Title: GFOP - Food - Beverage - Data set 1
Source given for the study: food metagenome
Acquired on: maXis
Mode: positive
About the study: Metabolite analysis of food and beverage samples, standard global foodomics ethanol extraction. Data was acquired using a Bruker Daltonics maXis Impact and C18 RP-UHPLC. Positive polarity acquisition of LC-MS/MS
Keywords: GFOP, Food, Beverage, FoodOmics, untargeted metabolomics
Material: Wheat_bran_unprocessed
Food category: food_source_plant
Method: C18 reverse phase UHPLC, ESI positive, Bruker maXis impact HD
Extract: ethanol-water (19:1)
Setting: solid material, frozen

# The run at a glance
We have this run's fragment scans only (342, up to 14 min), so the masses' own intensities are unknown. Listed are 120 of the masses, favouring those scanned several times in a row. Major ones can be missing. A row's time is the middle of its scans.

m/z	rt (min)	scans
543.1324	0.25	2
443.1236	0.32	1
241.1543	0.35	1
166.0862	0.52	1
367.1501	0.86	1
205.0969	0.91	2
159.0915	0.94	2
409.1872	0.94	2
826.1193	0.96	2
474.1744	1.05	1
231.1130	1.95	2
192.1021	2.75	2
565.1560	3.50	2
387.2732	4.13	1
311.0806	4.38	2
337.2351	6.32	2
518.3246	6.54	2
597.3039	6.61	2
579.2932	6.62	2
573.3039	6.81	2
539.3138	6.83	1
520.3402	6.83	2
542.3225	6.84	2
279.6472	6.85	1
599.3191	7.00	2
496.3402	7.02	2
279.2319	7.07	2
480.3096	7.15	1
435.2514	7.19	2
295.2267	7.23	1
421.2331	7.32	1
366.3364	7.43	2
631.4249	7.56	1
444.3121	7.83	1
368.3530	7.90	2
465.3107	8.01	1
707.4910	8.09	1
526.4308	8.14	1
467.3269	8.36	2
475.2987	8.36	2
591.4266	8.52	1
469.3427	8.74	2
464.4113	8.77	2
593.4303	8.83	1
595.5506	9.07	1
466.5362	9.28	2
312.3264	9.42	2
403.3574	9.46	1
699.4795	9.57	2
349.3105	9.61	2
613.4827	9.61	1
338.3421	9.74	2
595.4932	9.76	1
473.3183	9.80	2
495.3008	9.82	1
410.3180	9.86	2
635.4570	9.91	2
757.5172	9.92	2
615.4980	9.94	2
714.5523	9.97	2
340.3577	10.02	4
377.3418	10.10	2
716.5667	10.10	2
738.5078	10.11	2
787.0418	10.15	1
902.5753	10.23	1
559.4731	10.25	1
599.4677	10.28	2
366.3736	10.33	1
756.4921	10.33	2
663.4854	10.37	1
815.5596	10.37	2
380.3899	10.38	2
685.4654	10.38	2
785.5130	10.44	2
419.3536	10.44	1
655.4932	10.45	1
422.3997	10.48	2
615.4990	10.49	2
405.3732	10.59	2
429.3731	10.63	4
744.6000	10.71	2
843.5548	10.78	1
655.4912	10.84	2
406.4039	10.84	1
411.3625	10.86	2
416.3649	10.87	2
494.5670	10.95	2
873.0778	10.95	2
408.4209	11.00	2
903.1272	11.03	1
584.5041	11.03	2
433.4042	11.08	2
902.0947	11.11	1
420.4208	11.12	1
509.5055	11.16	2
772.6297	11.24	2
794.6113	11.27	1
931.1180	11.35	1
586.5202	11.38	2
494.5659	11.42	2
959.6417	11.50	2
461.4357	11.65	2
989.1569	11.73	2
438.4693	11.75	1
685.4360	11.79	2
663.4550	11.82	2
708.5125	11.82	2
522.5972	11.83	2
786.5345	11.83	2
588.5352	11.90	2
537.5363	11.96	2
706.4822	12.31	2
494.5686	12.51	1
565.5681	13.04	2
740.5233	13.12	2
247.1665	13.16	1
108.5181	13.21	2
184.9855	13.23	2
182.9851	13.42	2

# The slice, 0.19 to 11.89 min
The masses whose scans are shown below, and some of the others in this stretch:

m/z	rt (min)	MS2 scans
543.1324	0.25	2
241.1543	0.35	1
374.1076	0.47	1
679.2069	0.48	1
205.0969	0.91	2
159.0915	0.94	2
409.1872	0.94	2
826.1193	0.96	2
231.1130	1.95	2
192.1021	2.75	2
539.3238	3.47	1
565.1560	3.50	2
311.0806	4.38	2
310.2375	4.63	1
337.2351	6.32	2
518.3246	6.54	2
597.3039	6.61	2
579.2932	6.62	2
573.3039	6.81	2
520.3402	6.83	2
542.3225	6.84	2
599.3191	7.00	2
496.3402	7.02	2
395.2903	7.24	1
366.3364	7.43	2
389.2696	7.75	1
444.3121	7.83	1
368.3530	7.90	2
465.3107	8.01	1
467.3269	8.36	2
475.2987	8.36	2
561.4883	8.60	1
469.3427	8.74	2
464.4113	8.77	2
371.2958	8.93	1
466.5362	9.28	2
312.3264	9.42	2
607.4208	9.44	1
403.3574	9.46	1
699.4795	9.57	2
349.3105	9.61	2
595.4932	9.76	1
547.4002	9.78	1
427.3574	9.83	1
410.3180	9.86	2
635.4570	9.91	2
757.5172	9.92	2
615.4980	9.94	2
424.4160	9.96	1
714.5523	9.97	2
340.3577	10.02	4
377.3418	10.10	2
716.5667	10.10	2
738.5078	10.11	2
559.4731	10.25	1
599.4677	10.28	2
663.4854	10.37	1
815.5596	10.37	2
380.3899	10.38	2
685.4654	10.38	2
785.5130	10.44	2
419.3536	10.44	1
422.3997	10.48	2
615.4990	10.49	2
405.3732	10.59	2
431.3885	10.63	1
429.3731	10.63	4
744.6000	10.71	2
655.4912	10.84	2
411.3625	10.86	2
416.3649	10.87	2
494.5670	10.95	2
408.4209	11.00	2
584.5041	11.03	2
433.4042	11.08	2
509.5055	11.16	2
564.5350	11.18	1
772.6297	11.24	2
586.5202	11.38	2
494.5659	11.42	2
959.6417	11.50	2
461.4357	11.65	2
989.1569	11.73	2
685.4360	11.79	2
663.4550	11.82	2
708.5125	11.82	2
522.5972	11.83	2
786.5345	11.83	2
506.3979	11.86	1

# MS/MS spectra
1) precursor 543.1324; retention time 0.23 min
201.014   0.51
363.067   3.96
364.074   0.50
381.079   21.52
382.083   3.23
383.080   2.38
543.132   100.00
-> C21H28NaO15+; most likely C21H28O15 as [M+Na]+. No structure assigned. (p = 0.94).
Assigned peaks: 543.132 C21H28NaO15+ (precursor); 383.080 C11H20NaO13+; 381.079 C15H18NaO10+

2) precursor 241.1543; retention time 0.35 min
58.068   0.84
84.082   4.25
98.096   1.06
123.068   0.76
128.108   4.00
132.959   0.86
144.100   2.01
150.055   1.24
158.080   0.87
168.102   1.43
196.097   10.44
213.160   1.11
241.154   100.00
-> Ion formula C12H21N2O3+; adduct and structure open. (p = 0.95).
Assigned peaks: 241.154 C12H21N2O3+ (precursor); 213.160 C11H21N2O2+; 196.097 C10H14NO3+; 168.102 C9H14NO2+; 128.108 C7H14NO+; 98.096 C6H12N+; 84.082 C5H10N+

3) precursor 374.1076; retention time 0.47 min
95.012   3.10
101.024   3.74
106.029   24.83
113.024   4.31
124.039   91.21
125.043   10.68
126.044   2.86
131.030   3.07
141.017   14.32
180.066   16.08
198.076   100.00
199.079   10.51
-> C15H20NO10+; most likely C15H19NO10 as [M+H]+. No structure assigned. (p = 0.96). Class: Organooxygen compounds.
Assigned peaks: 198.076 C9H12NO4+; 180.066 C9H10NO3+; 124.039 C6H6NO2+; 113.024 C5H5O3+; 106.029 C6H4NO+
Ranked candidates for C15H19NO10 [M+H]+: O=C(OCC(O)COC1OC(C(=O)O)C(O)C(O)C1O)c1cccnc1 (in silico) (0.15); O=C(OCC(CO)OC1OC(C(=O)O)C(O)C(O)C1O)c1cccnc1 (in silico) (0.06); not listed (0.79)

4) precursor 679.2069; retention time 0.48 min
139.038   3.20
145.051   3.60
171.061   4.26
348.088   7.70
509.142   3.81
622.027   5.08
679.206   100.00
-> Ion formula C26H40NaO19+; adduct and structure open. This ion alone may not settle the call.

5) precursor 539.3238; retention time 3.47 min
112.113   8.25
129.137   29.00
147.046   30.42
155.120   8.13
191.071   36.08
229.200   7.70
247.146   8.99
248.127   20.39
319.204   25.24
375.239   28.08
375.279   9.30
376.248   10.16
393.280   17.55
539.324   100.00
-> C30H43N4O5+; most likely C30H42N4O5 as [M+H]+. No structure assigned. (p = 0.97).
Assigned peaks: 539.324 C30H43N4O5+ (precursor); 393.280 C27H37O2+; 375.279 C26H35N2+; 375.239 C20H31N4O3+; 319.204 C21H25N3+•; 248.127 C12H16N4O2+•; 191.071 C11H11O3+; 112.113 C7H14N+
Ranked candidates for C30H42N4O5 [M+H]+: COc1ccc(C=CC(=O)N2CCCCNCCCNC(c3ccc(O)cc3)CC(=O)NCCC2)cc1OC (in silico) (0.13); not listed (0.87)

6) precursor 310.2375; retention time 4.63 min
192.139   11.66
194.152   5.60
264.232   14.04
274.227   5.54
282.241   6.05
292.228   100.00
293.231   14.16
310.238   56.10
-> Ion formula C18H32NO3+; adduct and structure open. (p = 1.00).
Assigned peaks: 310.238 C18H32NO3+ (precursor); 292.228 C18H30NO2+; 264.232 C17H30NO+; 192.139 C12H18NO+

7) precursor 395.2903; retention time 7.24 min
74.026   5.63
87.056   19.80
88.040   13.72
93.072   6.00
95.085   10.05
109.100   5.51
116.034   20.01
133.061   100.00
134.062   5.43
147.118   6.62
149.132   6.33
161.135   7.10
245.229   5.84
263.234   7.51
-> Tentative: FA 18:2 amide of asparagine (C22H38N2O4, [M+H]+). The chain is known only by its carbons and double bonds. Class: N-acyl amide.
Assigned peaks: 263.234 C13H31N2O3+; 133.061 C4H9N2O3+; 116.034 C4H6NO3+; 95.085 C7H11+; 88.040 C3H6NO2+; 87.056 C3H7N2O+

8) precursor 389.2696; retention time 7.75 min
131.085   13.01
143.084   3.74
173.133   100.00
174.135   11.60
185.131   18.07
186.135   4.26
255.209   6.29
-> Fragments with one fitting formula: 173.133 C13H17+, 131.085 C10H11+. No formula scored well. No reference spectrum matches.

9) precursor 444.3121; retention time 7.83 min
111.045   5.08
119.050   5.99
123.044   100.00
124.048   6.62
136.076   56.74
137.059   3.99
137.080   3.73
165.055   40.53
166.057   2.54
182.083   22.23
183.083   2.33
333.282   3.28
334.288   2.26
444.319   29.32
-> C27H41NO4, [M+H]+: FA 18:2 amide of tyrosine or an isomer (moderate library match). Double-bond position and branching are not determined. Compound class: N-acyl amide.
Assigned peaks: 165.055 C9H9O3+; 136.076 C8H10NO+; 123.044 C7H7O2+; 119.050 C8H7O+

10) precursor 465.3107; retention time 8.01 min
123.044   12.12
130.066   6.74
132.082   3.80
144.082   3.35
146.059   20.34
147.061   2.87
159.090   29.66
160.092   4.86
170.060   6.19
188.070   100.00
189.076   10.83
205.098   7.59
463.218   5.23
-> Lipid FA 18:3 amide of tryptophan (C29H40N2O3, [M+H]+), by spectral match. Class: N-acyl amide.
Assigned peaks: 205.098 C11H13N2O2+; 188.070 C11H10NO2+; 170.060 C11H8NO+; 146.059 C9H8NO+; 144.082 C10H10N+

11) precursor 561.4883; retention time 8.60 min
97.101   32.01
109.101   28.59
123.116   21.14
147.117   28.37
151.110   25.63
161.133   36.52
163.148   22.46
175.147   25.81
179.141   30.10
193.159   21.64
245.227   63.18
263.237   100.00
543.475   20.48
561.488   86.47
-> Ion formula C36H65O4+; adduct and structure open. (p = 1.00). Class: Fatty Acyls.
Assigned peaks: 561.488 C36H65O4+ (precursor); 263.237 C18H31O+; 245.227 C18H29+; 193.159 C13H21O+; 175.147 C13H19+; 163.148 C12H19+; 161.133 C12H17+; 147.117 C11H15+; 109.101 C8H13+; 97.101 C7H13+

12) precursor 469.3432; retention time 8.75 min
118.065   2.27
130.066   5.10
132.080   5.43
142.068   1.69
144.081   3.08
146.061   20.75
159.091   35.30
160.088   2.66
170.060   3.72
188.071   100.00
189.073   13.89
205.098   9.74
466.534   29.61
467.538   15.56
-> C29H45N2O3+; most likely C29H44N2O3 as [M+H]+. No structure assigned. (p = 0.96). Class: Carboxylic acids and derivatives.
Assigned peaks: 205.098 C11H13N2O2+; 188.071 C11H10NO2+; 159.091 C10H11N2+; 146.061 C9H8NO+; 132.080 C9H10N+

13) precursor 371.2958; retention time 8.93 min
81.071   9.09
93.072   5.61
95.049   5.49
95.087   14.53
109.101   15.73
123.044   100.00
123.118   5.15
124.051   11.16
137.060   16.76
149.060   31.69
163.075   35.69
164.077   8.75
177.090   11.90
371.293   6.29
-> Ion formula C25H39O2+; adduct and structure open. (p = 1.00).
Assigned peaks: 371.293 C25H39O2+ (precursor); 163.075 C10H11O2+; 149.060 C9H9O2+; 137.060 C8H9O2+; 124.051 C7H8O2+•; 123.044 C7H7O2+; 109.101 C8H13+; 95.049 C6H7O+
Ranked candidates for C25H38O2 [M+H]+: 5-[(8Z,11Z,14Z)-nonadeca-8,11,14-trienyl]benzene-1,3-diol, CCCCC=CCC=CCC=CCCCCCCCc1cc(O)cc(O)c1 (0.45); not listed (0.55)

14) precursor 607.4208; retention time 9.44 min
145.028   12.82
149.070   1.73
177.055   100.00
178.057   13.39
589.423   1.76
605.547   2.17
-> Ion formula C35H59O8+; adduct and structure open. (p = 1.00). Class: Cinnamic acids and derivatives.
Assigned peaks: 177.055 C10H9O3+; 145.028 C9H5O2+

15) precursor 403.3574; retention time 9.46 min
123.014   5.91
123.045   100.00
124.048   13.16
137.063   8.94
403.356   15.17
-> C27H47O2+; most likely C27H46O2 as [M+H]+. No structure assigned. (p = 0.71).
Assigned peaks: 403.356 C27H47O2+ (precursor); 123.045 C7H7O2+
Ranked candidates for C27H46O2 [M+H]+: CCCCCCCCCCCCCCCCCCCCCC1=CC(=O)C=CC1=O (in silico) (0.14); 2-henicos-1-enylbenzene-1,3-diol, CCCCCCCCCCCCCCCCCCCC=Cc1c(O)cccc1O (0.06); not listed (0.80)

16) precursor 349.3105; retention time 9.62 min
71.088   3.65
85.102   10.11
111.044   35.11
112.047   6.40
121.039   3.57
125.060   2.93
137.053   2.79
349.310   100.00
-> C23H41O2+; most likely C23H40O2 as [M+H]+. No structure assigned. (p = 0.87).
Assigned peaks: 349.310 C23H41O2+ (precursor); 125.060 C7H9O2+; 111.044 C6H7O2+; 85.102 C6H13+
Ranked candidates for C23H40O2 [M+H]+: 5-Heptadecylresorcinol, CCCCCCCCCCCCCCCCCc1cc(O)cc(O)c1 (0.37); 4-heptadecoxyphenol, CCCCCCCCCCCCCCCCCOc1ccc(O)cc1 (0.09); 5-(15-methylhexadecyl)benzene-1,3-diol, CC(C)CCCCCCCCCCCCCCc1cc(O)cc(O)c1 (0.08); 4-heptadecylcatechol, CCCCCCCCCCCCCCCCCc1ccc(O)c(O)c1 (0.06); 3-Heptadecylcatechol, CCCCCCCCCCCCCCCCCc1cccc(O)c1O (0.05); not listed (0.35)

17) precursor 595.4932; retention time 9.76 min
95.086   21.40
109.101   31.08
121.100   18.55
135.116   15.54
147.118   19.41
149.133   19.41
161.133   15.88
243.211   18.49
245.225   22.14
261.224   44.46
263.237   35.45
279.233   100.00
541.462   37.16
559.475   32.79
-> C36H67O6+; most likely C36H66O6 as [M+H]+. No structure assigned. (p = 0.76).
Assigned peaks: 559.475 C36H63O4+; 541.462 C36H61O3+; 279.233 C18H31O2+; 263.237 C18H31O+; 243.211 C18H27+; 161.133 C12H17+; 149.133 C11H17+; 135.116 C10H15+; 109.101 C8H13+; 95.086 C7H11+

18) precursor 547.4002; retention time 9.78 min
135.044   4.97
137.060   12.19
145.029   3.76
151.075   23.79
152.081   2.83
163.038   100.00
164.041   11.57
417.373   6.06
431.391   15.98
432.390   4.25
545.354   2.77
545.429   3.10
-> Best ion formula, uncertain: C33H55O6+. (p = 0.85).
Assigned peaks: 431.391 C29H51O2+; 417.373 C28H49O2+; 163.038 C9H7O3+; 151.075 C9H11O2+; 137.060 C8H9O2+; 135.044 C8H7O2+

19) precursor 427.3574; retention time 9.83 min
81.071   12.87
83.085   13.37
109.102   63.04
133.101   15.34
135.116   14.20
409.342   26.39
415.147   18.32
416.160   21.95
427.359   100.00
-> Ion formula C29H47O2+; adduct and structure open. (p = 0.95).
Assigned peaks: 427.359 C29H47O2+ (precursor); 135.116 C10H15+; 133.101 C10H13+; 109.102 C8H13+; 83.085 C6H11+
Ranked candidates for C29H46O2 [M+H]+: CC1(C)CCC2(C)CCC3=C(C(=O)CC4C3(C)CCC3C(C)(C)C(O)CCC43C)C2C1 (0.09); CC(CC=CC(C)(C)O)C1CCC2C3C=CC45OCC3(CCC12C)C4CCCC5(C)C (0.05); CC(C)C(=O)CCC(C)C1CCC2(C)C3=C(CCC12C)C1(C)CCC(=O)C(C)C1CC3 (0.05); CC(C)=CCC(O)C(C)C1CCC2(C)C3=C(CCC12C)C1(C)CCC(=O)C(C)C1CC3 (0.04); not listed (0.77)

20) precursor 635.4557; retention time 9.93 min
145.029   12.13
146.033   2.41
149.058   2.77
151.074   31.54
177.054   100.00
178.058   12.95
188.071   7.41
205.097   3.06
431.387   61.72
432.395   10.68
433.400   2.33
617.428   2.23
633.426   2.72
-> C37H63O8+; most likely C37H62O8 as [M+H]+. No structure assigned. This scan alone may not settle the call. (p = 0.71).
Assigned peaks: 432.395 C29H52O2+•; 431.387 C29H51O2+; 177.054 C10H9O3+; 145.029 C9H5O2+
Ranked candidates for C37H62O8 [M+H]+: COc1cc(C=CC(=O)OCCCCCCCCCCCCCCCCCCCCCCCC(=O)OCC(O)CO)ccc1O (0.17); not listed (0.83)

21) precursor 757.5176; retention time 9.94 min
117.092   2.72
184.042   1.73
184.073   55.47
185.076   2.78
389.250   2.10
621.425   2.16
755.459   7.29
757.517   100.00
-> Best ion formula, uncertain: C41H75NO9P+. The selected precursor is its M+1 isotope peak. (p = 0.52)

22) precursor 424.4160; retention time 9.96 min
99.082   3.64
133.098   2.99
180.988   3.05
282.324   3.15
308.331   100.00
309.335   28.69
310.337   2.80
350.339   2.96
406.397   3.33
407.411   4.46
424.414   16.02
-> Candidate ion formulas, none certain: C27H54NO2+, score 0.53. Top candidate: [M+H]+ of C27H53NO2. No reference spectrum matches.

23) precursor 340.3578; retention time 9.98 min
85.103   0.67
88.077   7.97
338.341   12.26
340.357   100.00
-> Ion formula C22H46NO+; adduct and structure open.

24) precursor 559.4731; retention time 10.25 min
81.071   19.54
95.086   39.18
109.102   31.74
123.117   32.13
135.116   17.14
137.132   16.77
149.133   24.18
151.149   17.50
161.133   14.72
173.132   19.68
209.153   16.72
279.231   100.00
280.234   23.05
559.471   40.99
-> Ion formula C36H63O4+; adduct and structure open. (p = 0.94). Class: Fatty Acyls.
Assigned peaks: 559.471 C36H63O4+ (precursor); 279.231 C18H31O2+; 209.153 C13H21O2+; 173.132 C13H17+; 161.133 C12H17+; 151.149 C11H19+; 149.133 C11H17+; 137.132 C10H17+; 135.116 C10H15+; 123.117 C9H15+; 109.102 C8H13+; 95.086 C7H11+

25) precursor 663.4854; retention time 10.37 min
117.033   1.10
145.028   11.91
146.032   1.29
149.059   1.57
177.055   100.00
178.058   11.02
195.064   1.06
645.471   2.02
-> Ion formula C39H67O8+; adduct and structure open. (p = 0.99). Class: Cinnamic acids and derivatives.
Assigned peaks: 177.055 C10H9O3+; 145.028 C9H5O2+

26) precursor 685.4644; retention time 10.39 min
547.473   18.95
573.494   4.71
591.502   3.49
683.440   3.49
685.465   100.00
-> C39H66NaO8+; most likely C39H66O8 as [M+Na]+. No structure assigned. (p = 0.92) Class: Cinnamic acids and derivatives. This ion alone may not settle the call.

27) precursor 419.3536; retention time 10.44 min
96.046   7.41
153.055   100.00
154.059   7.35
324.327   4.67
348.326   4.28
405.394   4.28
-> Best ion formula, uncertain: C27H47O3+. This scan alone may not settle the call. (p = 0.88).
Assigned peaks: 153.055 C8H9O3+

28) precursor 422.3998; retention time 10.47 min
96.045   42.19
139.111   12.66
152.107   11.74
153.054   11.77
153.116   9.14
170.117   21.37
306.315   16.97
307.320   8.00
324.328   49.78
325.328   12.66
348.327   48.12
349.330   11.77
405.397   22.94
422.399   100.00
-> Best ion formula, uncertain: C27H52NO2+. (p = 0.65).
Assigned peaks: 422.399 C27H52NO2+ (precursor); 348.327 C23H42NO+; 306.315 C21H40N+; 170.117 C9H16NO2+; 152.107 C9H14NO+; 139.111 C9H15O+; 96.045 C5H6NO+

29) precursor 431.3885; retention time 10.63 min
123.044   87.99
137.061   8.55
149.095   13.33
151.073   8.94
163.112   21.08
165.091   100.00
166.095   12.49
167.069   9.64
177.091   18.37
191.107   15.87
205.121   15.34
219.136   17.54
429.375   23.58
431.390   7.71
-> Ion formula C29H51O2+; adduct and structure open. (p = 0.99).
Assigned peaks: 431.390 C29H51O2+ (precursor); 191.107 C12H15O2+; 177.091 C11H13O2+; 165.091 C10H13O2+; 163.112 C11H15O+; 123.044 C7H7O2+

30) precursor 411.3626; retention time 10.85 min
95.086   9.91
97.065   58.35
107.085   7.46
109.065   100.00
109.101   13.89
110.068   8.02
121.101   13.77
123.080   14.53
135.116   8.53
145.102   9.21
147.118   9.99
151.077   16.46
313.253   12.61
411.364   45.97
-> C29H47O+; most likely C29H46O as [M+H]+. No structure assigned. (p = 0.96). Class: Steroids and steroid derivatives.
Assigned peaks: 411.364 C29H47O+ (precursor); 313.253 C22H33O+; 147.118 C11H15+; 145.102 C11H13+; 135.116 C10H15+; 121.101 C9H13+; 109.101 C8H13+; 109.065 C7H9O+; 107.085 C8H11+; 97.065 C6H9O+; 95.086 C7H11+
Ranked candidates for C29H46O [M+H]+: Stigmasta-4,22-dien-3-one, CCC(C=CC(C)C1CCC2C3CCC4=CC(=O)CCC4(C)C3CCC12C)C(C)C (0.21); C=C(CCC(C)C1CCC2C3CCC4=CC(=O)CCC4(C)C3CCC12C)C(C)CC (0.03); not listed (0.76)

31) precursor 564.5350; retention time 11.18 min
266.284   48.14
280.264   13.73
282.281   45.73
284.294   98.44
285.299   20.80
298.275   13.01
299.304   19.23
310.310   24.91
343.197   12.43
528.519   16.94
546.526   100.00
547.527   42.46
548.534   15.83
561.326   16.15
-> C36H70NO3+; most likely C36H69NO3 as [M+H]+. No structure assigned. (p = 0.96). Class: Sphingolipids.
Assigned peaks: 546.526 C36H68NO2+; 310.310 C20H40NO+; 298.275 C18H36NO2+; 284.294 C18H38NO+; 282.281 C18H36NO+; 280.264 C18H34NO+; 266.284 C18H36N+

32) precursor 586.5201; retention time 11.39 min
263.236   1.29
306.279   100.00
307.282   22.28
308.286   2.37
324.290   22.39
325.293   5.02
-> C38H68NO3+; most likely C38H67NO3 as [M+H]+. No structure assigned. (p = 0.94). Class: Fatty Acyls.
Assigned peaks: 324.290 C20H38NO2+; 306.279 C20H36NO+
Ranked candidates for C38H67NO3 [M+H]+: CCCCCC=CCC=CCCCCCCCC(=O)NCCOC(=O)CCCCCCCC=CCC=CCCCCC (in silico) (0.18); CCCCCC=CCC=CCCCCCCCC(=O)N(CCO)C(=O)CCCCCCCC=CCC=CCCCCC (0.04); not listed (0.78)

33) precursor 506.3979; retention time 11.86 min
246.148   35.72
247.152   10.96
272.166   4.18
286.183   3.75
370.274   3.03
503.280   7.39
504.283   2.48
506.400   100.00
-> Best ion formula, uncertain: C27H57NO5P+.

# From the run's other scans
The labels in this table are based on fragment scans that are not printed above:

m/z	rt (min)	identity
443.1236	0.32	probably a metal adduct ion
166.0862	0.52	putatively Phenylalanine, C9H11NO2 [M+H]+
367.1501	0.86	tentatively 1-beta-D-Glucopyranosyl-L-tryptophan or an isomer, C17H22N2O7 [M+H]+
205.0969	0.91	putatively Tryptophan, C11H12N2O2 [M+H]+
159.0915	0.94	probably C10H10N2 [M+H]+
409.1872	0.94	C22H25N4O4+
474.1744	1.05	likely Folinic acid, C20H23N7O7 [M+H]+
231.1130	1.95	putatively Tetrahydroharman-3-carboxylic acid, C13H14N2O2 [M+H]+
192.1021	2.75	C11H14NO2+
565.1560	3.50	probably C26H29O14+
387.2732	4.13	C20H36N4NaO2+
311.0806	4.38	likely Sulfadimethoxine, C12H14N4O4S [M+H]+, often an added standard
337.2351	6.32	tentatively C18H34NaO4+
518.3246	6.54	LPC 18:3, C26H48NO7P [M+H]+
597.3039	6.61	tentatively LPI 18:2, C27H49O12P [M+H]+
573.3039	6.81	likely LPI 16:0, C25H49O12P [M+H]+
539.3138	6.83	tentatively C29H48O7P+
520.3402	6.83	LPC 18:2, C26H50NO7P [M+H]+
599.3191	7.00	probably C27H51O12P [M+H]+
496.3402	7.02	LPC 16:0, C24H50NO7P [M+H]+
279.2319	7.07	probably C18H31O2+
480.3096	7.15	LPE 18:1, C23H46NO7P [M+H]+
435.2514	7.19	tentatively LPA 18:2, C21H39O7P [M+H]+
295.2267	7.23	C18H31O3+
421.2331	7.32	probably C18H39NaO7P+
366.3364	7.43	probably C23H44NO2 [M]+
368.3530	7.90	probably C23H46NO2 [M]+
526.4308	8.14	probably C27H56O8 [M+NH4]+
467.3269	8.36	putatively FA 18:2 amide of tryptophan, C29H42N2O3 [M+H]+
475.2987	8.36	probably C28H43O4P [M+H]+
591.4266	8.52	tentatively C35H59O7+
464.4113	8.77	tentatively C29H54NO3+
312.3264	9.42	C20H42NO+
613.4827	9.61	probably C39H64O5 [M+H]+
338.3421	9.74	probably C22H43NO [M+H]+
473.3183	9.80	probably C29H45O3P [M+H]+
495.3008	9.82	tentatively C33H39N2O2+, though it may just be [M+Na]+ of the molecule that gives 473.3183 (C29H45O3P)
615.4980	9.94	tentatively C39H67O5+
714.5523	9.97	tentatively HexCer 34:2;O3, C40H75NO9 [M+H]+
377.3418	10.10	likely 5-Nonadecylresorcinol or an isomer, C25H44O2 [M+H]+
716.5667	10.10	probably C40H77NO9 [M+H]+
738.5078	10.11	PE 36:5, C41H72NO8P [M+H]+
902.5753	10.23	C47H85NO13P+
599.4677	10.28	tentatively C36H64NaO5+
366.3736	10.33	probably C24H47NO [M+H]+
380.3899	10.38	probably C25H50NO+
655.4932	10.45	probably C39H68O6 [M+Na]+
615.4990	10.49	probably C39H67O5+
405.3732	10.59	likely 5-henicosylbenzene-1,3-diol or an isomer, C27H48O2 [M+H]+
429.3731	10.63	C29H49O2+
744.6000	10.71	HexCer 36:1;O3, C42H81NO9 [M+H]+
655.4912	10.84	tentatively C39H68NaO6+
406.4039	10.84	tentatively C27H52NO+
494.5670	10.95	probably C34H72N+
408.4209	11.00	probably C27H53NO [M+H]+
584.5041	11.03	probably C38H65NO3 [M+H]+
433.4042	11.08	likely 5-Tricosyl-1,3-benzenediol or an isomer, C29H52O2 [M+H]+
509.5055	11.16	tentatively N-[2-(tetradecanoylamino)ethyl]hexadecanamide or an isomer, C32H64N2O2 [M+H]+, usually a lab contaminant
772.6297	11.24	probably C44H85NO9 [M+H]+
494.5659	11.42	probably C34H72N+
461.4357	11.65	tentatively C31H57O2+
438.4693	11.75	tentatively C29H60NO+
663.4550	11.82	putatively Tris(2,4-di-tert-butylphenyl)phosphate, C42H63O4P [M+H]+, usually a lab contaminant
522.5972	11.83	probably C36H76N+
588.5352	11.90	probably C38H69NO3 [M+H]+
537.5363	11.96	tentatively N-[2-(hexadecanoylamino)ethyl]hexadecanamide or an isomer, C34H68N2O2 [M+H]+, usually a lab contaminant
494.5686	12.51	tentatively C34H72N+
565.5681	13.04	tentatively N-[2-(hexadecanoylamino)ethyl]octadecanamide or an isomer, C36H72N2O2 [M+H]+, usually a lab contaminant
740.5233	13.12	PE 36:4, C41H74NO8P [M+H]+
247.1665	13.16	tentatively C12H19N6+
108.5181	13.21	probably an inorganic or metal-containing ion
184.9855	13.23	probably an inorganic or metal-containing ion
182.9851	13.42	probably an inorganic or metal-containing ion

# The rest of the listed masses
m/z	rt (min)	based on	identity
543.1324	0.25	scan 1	probably C21H28O15 [M+Na]+
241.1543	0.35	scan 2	C12H21N2O3+
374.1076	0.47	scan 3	probably C15H19NO10 [M+H]+
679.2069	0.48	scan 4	probably C26H40NaO19+
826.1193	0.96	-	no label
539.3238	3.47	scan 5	probably C30H42N4O5 [M+H]+
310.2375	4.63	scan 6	C18H32NO3+
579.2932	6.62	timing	probably [M+H-H2O]+ of the molecule that gives 597.3039 (tentatively LPI 18:2)
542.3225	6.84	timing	probably [M+Na]+ of the molecule that gives 520.3402 (LPC 18:2)
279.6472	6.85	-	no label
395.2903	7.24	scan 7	tentatively FA 18:2 amide of asparagine or an isomer, C22H38N2O4 [M+H]+
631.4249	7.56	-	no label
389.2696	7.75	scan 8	no label
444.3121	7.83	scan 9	tentatively FA 18:2 amide of tyrosine or an isomer, C27H41NO4 [M+H]+
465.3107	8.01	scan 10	putatively FA 18:3 amide of tryptophan, C29H40N2O3 [M+H]+
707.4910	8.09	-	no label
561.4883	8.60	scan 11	C36H65O4+
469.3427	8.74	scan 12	probably C29H44N2O3 [M+H]+
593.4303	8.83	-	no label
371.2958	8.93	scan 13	C25H39O2+
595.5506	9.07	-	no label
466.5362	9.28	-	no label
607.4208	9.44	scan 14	C35H59O8+
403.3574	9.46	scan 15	probably C27H46O2 [M+H]+
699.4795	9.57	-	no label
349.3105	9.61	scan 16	probably C23H40O2 [M+H]+
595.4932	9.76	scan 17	probably C36H66O6 [M+H]+
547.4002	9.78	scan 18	tentatively C33H55O6+
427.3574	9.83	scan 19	C29H47O2+
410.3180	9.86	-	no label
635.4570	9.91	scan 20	probably C37H62O8 [M+H]+
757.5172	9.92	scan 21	perhaps an isotope peak of C41H75NO9P+
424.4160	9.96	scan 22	no label
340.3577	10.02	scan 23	probably C22H46NO+
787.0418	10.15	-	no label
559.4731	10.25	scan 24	C36H63O4+
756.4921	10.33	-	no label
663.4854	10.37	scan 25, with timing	probably [M+H]+ of the molecule that gives 685.4654 (C39H66O8)
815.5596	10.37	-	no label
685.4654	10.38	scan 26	probably C39H66O8 [M+Na]+
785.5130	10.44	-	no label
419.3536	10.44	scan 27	tentatively C27H47O3+
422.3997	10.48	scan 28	tentatively C27H52NO2+
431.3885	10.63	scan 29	C29H51O2+
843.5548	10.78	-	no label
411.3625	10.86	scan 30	probably C29H46O [M+H]+
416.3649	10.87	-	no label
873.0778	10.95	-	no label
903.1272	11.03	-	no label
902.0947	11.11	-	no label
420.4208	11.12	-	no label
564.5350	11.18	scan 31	probably C36H69NO3 [M+H]+
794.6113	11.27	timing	probably [M+Na]+ of the molecule that gives 772.6297 (C44H85NO9)
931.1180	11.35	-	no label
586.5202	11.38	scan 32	probably C38H67NO3 [M+H]+
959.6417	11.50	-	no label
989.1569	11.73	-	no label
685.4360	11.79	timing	probably [M+Na]+ of the molecule that gives 663.4550 (putatively Tris(2,4-di-tert-butylphenyl)phosphate), usually a lab contaminant
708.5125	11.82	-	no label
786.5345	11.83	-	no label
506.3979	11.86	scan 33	tentatively C27H57NO5P+
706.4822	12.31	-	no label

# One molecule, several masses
- At 6.61 min, 2 masses probably come from one molecule, tentatively LPI 18:2 (C27H49O12P): 597.3039 [M+H]+ and 579.2932 [M+H-H2O]+.
- At 6.83 min, 2 masses probably come from one molecule, LPC 18:2 (C26H50NO7P): 520.3402 [M+H]+ and 542.3225 [M+Na]+.
- At 10.38 min, 2 masses probably come from one molecule, C39H66O8: 685.4654 [M+Na]+ and 663.4854 [M+H]+.
- At 11.24 min, 2 masses probably come from one molecule, C44H85NO9: 772.6297 [M+H]+ and 794.6113 [M+Na]+.
- At 11.82 min, 2 masses probably come from one molecule, putatively Tris(2,4-di-tert-butylphenyl)phosphate (C42H63O4P), usually a lab contaminant: 663.4550 [M+H]+ and 685.4360 [M+Na]+.